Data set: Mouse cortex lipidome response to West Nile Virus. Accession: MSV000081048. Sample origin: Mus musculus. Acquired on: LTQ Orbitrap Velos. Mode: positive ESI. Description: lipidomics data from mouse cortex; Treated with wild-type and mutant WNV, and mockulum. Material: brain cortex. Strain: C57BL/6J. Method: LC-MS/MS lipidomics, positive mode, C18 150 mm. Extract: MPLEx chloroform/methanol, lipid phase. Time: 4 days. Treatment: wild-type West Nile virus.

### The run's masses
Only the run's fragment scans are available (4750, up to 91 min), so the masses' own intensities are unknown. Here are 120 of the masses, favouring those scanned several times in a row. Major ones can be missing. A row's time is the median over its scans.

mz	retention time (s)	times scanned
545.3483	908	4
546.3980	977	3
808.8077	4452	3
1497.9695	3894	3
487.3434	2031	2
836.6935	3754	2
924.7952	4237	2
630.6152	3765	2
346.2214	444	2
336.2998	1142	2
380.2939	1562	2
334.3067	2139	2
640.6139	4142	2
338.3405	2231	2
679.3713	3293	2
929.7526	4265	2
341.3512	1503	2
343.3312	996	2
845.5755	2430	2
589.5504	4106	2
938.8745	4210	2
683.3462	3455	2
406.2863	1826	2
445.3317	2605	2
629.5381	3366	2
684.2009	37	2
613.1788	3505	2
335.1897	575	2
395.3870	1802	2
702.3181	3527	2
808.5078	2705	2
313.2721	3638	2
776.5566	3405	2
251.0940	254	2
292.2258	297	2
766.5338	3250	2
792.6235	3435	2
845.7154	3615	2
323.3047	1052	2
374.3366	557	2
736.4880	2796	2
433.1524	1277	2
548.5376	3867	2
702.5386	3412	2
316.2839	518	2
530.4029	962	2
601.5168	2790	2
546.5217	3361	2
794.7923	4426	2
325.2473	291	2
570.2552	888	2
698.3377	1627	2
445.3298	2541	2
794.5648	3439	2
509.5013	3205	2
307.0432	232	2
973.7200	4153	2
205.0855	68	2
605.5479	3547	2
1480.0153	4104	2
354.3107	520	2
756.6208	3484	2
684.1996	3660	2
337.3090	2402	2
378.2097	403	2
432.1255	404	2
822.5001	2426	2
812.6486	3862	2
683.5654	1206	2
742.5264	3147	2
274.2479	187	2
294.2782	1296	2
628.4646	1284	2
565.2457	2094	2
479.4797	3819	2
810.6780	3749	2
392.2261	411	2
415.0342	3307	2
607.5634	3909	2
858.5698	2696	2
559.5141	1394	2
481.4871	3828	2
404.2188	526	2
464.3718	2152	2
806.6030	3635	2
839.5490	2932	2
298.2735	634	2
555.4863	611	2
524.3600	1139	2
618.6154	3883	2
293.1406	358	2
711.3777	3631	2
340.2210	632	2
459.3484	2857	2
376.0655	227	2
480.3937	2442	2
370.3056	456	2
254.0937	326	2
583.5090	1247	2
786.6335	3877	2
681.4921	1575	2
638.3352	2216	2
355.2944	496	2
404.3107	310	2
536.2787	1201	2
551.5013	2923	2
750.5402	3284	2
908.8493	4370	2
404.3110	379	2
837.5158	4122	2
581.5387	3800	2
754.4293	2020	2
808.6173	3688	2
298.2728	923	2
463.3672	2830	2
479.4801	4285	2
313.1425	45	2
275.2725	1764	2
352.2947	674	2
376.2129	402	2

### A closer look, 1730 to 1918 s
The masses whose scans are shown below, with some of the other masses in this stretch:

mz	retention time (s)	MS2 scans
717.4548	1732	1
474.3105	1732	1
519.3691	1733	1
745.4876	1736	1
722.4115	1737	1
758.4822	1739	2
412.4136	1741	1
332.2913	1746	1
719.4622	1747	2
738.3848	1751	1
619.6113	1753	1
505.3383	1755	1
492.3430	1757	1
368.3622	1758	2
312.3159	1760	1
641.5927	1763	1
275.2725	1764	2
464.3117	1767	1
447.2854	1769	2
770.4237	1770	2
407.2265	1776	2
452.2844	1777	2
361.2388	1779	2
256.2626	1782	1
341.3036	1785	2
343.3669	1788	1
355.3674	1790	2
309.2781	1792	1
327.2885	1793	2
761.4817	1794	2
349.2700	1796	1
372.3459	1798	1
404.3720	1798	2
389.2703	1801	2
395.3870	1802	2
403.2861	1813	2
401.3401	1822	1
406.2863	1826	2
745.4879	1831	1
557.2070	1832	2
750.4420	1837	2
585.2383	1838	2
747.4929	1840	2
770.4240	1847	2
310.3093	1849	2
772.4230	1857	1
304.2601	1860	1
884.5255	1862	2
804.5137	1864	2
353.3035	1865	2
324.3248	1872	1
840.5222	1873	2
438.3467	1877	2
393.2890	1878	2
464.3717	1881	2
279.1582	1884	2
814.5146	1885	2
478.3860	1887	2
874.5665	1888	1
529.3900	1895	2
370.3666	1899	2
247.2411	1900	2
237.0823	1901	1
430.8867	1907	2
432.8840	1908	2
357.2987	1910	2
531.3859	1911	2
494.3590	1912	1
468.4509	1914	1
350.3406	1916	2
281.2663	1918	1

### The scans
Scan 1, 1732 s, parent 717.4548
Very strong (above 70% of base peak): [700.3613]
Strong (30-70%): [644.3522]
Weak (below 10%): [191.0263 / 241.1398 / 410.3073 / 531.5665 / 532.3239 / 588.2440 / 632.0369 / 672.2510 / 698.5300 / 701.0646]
Tentative composition C42H61N4O6+. A better scan would help confirm this. Much of the strong signal is not assigned to this ion.

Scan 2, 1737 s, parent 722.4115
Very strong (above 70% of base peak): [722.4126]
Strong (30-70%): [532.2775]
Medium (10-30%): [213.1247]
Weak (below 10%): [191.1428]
Tentatively Antioxidant TH-1790, Cc1cc(C(C)(C)C)c(O)c(C)c1Cn1c(=O)n(Cc2c(C)cc(C(C)(C)C)c(O)c2C)c(=O)n(Cc2c(C)cc(C(C)(C)C)c(O)c2C)c1=O (C42H57N3O6, [M+Na]+). Confidence 0.57.
Assigned peaks: 191.1428: C13H19O+; 213.1247: C13H18NaO+; 722.4126: C42H57N3NaO6+ precursor
Structure candidates for C42H57N3O6 [M+Na]+, most likely first: 57% Antioxidant TH-1790, Cc1cc(C(C)(C)C)c(O)c(C)c1Cn1c(=O)n(Cc2c(C)cc(C(C)(C)C)c(O)c2C)c(=O)n(Cc2c(C)cc(C(C)(C)C)c(O)c2C)c1=O; 4% CCc1cc(Cn2c(=O)n(Cc3cc(CC)c(O)c(C(C)(C)C)c3)c(=O)n(Cc3cc(CC)c(O)c(C(C)(C)C)c3)c2=O)cc(C(C)(C)C)c1O; 4% CC(C)c1cc(Cn2c(=O)n(Cc3cc(C(C)C)c(O)c(C(C)C)c3)c(=O)n(Cc3cc(C(C)C)c(O)c(C(C)C)c3)c2=O)cc(C(C)C)c1O; 35% something else

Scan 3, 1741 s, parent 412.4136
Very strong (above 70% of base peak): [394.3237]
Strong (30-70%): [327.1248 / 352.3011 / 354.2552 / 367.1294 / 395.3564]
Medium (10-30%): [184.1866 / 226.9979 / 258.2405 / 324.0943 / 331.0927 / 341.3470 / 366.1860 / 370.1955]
Tentative composition C26H54NO2+. Much of the strong signal is not assigned to this ion.

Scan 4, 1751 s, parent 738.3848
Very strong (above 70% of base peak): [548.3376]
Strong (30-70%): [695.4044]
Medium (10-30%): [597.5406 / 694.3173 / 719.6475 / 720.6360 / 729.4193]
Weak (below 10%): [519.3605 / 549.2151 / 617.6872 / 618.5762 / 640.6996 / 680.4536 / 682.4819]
Tentative composition C42H57KN3O6+. This ion alone may not settle the call.

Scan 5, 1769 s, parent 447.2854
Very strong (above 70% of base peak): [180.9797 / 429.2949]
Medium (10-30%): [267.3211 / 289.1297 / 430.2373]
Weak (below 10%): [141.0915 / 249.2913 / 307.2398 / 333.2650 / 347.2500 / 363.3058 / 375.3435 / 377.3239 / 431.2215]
Tentative composition C23H44O6P+. A better scan would help confirm this. Much of the strong signal is not assigned to this ion.

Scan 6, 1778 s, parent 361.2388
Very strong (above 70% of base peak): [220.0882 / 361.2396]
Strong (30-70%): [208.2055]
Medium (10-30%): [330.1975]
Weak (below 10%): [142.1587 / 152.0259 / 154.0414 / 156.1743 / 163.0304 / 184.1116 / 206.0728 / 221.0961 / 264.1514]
Ranked ion formulas (unconfirmed): C22H34ClN2+, score 0.30. Precursor loses CH5N to 330.1975.

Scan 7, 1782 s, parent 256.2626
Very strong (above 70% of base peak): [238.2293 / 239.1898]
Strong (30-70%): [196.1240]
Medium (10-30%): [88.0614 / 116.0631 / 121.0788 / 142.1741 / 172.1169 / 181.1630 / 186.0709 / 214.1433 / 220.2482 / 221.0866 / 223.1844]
Tentative composition C16H34NO+.

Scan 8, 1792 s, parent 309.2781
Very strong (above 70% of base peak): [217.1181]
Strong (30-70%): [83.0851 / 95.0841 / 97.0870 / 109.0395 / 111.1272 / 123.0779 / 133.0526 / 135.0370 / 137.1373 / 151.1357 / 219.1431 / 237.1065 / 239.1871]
Tentative composition C20H37O2+. Much of the strong signal is not assigned to this ion.

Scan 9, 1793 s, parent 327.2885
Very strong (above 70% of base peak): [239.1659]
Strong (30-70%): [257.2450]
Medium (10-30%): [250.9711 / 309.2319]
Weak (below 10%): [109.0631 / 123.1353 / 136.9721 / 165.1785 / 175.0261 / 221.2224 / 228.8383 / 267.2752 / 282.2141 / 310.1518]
Tentative composition C20H39O3+. A better scan would help confirm this. Much of the strong signal is not assigned to this ion.

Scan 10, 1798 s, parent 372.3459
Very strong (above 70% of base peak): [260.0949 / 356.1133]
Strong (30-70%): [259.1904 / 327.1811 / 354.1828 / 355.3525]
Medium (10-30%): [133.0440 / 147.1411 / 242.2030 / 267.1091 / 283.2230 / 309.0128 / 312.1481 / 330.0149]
Tentative composition C22H46NO3+. Much of the strong signal is not assigned to this ion.

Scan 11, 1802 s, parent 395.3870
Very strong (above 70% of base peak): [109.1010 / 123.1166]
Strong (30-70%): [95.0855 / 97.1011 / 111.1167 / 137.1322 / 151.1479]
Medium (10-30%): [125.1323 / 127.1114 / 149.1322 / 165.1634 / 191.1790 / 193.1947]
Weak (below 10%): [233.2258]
Ion C26H51O2+, likely [M+H]+ of C26H50O2; structure open. Confidence 0.80.
Assigned peaks: 95.0855: C7H11+; 97.1011: C7H13+; 109.1010: C8H13+; 111.1167: C8H15+; 123.1166: C9H15+; 125.1323: C9H17+; 127.1114: C8H15O+; 137.1322: C10H17+; 149.1322: C11H17+; 151.1479: C11H19+; 165.1634: C12H21+; 191.1790: C14H23+; 193.1947: C14H25+

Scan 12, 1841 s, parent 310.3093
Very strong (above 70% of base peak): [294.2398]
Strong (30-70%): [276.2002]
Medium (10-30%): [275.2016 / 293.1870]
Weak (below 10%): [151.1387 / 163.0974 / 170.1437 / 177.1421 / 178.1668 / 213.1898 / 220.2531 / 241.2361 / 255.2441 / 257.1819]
Tentative composition C20H40NO+. Much of the strong signal is not assigned to this ion.

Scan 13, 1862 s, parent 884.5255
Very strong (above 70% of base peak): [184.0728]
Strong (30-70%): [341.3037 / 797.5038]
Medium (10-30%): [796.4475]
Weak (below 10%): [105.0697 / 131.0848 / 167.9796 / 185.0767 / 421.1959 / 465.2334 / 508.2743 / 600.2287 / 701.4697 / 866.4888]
By mass alone: 131.0848 C10H11+, 105.0697 C8H9+.

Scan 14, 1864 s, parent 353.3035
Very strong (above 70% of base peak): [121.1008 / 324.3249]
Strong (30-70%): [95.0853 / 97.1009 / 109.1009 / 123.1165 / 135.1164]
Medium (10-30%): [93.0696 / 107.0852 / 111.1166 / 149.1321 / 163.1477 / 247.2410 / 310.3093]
Ion C22H41O3+, likely [M+H]+ of C22H40O3; structure open. Confidence 0.83.
Assigned peaks: 93.0696: C7H9+; 95.0853: C7H11+; 97.1009: C7H13+; 107.0852: C8H11+; 109.1009: C8H13+; 111.1166: C8H15+; 121.1008: C9H13+; 123.1165: C9H15+; 135.1164: C10H15+; 149.1321: C11H17+; 163.1477: C12H19+; 247.2410: C18H31+
Structure candidates for C22H40O3 [M+H]+, most likely first: 45% [(Z)-4-hydroxybut-2-enyl] (Z)-octadec-9-enoate, CCCCCCCCC=CCCCCCCCC(=O)OCC=CCO; 4% 1-(oxiran-2-yl)ethyl (Z)-octadec-9-enoate, CCCCCCCCC=CCCCCCCCC(=O)OC(C)C1CO1; 51% something else

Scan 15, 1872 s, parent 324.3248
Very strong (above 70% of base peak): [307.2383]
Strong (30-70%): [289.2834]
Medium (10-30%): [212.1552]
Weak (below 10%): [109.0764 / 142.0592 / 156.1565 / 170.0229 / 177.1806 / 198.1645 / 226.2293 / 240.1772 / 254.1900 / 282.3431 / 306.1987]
The ion is C21H42NO+. A better scan would help confirm this. Much of the strong signal is not assigned to this ion.

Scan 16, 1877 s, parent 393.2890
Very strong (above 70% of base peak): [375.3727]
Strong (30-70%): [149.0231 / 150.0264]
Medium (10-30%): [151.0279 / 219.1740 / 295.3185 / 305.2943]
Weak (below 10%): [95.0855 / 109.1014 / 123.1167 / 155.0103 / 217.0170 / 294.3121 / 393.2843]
By mass alone: 109.1014 C8H13+, 95.0855 C7H11+.

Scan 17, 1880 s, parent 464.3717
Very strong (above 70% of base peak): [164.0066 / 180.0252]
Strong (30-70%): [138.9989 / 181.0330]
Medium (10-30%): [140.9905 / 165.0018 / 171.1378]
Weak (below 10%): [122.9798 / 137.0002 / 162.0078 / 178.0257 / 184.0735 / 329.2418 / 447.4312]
Tentative composition C28H50NO4+. A better scan would help confirm this. Much of the strong signal is not assigned to this ion.

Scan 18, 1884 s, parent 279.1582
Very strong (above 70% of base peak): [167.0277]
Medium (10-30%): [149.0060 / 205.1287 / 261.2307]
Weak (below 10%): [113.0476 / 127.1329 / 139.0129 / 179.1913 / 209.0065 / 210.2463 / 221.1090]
The ion is C16H23O4+. A better scan would help confirm this. Much of the strong signal is not assigned to this ion.

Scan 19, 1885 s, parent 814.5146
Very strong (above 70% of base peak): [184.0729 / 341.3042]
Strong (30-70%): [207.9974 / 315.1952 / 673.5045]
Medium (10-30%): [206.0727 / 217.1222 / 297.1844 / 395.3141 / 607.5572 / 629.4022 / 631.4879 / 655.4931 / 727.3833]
Not annotated.

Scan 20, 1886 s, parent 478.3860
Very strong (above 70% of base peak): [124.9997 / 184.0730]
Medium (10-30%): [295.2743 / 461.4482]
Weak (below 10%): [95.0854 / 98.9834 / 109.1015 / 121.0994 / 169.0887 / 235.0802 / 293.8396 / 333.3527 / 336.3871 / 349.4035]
By mass alone: 109.1015 C8H13+, 95.0854 C7H11+.

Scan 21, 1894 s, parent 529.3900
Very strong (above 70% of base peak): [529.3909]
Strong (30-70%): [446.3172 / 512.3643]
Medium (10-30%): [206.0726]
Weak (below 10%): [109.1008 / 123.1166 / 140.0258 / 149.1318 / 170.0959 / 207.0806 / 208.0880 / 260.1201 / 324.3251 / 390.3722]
Ranked ion formulas (unconfirmed): C33H54ClN2O+, score 0.41. Precursor loses NH3 to 512.3643. By mass alone: 170.0959 C12H12N+, 123.1166 C9H15+.

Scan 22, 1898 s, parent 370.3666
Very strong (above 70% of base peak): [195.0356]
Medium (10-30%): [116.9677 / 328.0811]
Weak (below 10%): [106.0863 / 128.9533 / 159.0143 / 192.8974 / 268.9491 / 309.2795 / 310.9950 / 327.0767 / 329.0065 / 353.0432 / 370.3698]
Tentative composition C23H48NO2+. A better scan would help confirm this. Much of the strong signal is not assigned to this ion.

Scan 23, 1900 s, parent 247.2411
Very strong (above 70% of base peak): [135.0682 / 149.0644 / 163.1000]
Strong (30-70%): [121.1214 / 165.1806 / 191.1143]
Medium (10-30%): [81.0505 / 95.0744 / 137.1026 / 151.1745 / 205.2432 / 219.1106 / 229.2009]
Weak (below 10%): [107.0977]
The ion is C18H31+. A better scan would help confirm this. Much of the strong signal is not assigned to this ion.

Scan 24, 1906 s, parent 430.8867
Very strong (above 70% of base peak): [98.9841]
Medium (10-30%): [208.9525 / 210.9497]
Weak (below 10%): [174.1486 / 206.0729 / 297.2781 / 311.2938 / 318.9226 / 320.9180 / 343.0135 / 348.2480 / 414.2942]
Reads as inorganic or metal-containing ion. Confidence 0.80.

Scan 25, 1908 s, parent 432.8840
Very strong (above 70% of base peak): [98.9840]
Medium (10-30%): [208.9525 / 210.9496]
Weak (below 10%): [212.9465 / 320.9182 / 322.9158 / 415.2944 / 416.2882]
Reads as inorganic or metal-containing ion. Confidence 0.80.

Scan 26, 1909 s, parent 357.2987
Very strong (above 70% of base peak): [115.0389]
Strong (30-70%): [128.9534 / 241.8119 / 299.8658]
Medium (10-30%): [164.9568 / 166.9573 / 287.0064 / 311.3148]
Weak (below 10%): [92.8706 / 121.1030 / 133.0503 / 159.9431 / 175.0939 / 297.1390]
Ion C21H41O4+, likely [M+H]+ of C21H40O4; structure open. Much of the strong signal is not assigned to this ion.

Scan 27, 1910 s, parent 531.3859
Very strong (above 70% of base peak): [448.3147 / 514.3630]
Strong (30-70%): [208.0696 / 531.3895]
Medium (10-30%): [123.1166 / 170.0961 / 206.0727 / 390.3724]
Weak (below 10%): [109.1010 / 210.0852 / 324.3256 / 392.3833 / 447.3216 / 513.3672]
Ranked ion formulas (unconfirmed): C28H52N4NaO4+, score 0.13. By mass alone: 170.0961 C12H12N+, 123.1166 C9H15+, 109.1010 C8H13+.

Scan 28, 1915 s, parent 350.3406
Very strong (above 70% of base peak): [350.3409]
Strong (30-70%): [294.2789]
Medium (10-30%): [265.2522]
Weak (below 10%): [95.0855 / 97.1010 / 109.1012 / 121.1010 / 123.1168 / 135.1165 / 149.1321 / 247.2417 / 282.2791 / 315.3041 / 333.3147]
Ion C23H44NO+, likely [M+H]+ of C23H43NO; structure open. Confidence 0.78.
Assigned peaks: 95.0855: C7H11+; 97.1010: C7H13+; 109.1012: C8H13+; 121.1010: C9H13+; 123.1168: C9H15+; 135.1165: C10H15+; 149.1321: C11H17+; 247.2417: C18H31+; 265.2522: C18H33O+ (C5H11N lost); 282.2791: C18H36NO+ (C5H8 lost); 294.2789: C19H36NO+ (C4H8 lost); 315.3041: C23H39+ (H2O + NH3 lost); 333.3147: C23H41O+ (NH3 lost); 350.3409: C23H44NO+ precursor

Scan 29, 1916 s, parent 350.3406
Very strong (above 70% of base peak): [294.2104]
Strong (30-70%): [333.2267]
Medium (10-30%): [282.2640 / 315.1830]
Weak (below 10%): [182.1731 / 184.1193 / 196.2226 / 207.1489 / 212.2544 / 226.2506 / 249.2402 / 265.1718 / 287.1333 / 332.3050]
The ion is C23H44NO+. A better scan would help confirm this. Much of the strong signal is not assigned to this ion.

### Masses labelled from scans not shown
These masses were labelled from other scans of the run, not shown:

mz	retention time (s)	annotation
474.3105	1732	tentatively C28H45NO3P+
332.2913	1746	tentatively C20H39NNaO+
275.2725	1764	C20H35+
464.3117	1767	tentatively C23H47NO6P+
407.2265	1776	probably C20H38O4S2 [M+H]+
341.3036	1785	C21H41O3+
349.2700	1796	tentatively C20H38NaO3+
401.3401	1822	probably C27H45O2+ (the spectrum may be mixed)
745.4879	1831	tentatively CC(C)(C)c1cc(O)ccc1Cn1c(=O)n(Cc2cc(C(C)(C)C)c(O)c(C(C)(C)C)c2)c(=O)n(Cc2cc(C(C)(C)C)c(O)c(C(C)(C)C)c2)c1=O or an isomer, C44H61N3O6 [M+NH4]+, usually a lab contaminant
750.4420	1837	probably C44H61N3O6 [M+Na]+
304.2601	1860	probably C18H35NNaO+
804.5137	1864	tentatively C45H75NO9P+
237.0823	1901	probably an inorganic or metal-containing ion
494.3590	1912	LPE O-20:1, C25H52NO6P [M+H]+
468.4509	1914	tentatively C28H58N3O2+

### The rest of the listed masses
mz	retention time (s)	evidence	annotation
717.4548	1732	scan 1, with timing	probably [M+NH4]+ of the molecule that gives 722.4115 (tentatively Antioxidant TH-1790), usually a lab contaminant
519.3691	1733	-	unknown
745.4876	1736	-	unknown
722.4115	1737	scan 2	tentatively Antioxidant TH-1790, C42H57N3O6 [M+Na]+, usually a lab contaminant
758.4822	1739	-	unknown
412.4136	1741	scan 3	tentatively C26H54NO2+ (the spectrum may be mixed)
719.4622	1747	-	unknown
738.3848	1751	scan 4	tentatively C42H57KN3O6+
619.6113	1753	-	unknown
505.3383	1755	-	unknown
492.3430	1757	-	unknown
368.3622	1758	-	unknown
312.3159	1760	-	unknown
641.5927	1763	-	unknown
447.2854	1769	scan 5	tentatively C23H44O6P+ (the spectrum may be mixed)
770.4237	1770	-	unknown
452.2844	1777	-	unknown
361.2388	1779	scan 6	unknown
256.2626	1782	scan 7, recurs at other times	tentatively C16H34NO+ (perhaps background, or a peak's tail)
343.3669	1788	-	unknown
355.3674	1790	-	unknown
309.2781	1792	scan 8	tentatively C20H37O2+ (the spectrum may be mixed)
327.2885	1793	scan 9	tentatively C20H39O3+ (the spectrum may be mixed)
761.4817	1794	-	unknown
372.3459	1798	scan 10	tentatively C22H46NO3+ (the spectrum may be mixed)
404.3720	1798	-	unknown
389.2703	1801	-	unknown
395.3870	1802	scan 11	probably C26H50O2 [M+H]+
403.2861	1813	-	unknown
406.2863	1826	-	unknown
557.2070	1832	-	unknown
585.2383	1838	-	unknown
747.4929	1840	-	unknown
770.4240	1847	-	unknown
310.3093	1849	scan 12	tentatively C20H40NO+ (the spectrum may be mixed)
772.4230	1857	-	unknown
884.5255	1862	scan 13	unknown
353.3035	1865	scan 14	probably C22H40O3 [M+H]+
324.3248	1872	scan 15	probably C21H42NO+ (the spectrum may be mixed)
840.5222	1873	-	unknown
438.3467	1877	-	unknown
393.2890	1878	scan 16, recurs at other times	unknown (perhaps background, or a peak's tail)
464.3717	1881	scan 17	tentatively C28H50NO4+ (the spectrum may be mixed)
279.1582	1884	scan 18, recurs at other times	probably C16H23O4+ (the spectrum may be mixed) (perhaps background, or a peak's tail)
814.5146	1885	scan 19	unknown
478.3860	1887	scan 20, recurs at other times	unknown (perhaps background, or a peak's tail)
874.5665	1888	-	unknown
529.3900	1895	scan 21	unknown
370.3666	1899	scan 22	tentatively C23H48NO2+ (the spectrum may be mixed)
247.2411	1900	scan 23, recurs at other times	probably C18H31+ (the spectrum may be mixed) (perhaps background, or a peak's tail)
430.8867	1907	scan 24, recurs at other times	probably an inorganic or metal-containing ion (perhaps background, or a peak's tail)
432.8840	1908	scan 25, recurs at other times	probably an inorganic or metal-containing ion (perhaps background, or a peak's tail)
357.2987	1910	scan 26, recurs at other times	probably C21H40O4 [M+H]+ (the spectrum may be mixed) (perhaps background, or a peak's tail)
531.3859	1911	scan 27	unknown
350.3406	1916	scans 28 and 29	probably C23H43NO [M+H]+
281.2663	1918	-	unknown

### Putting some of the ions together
- At 1737 s, 2 masses probably come from one molecule, tentatively Antioxidant TH-1790 (C42H57N3O6), usually a lab contaminant: 722.4115 [M+Na]+ and 717.4548 [M+NH4]+.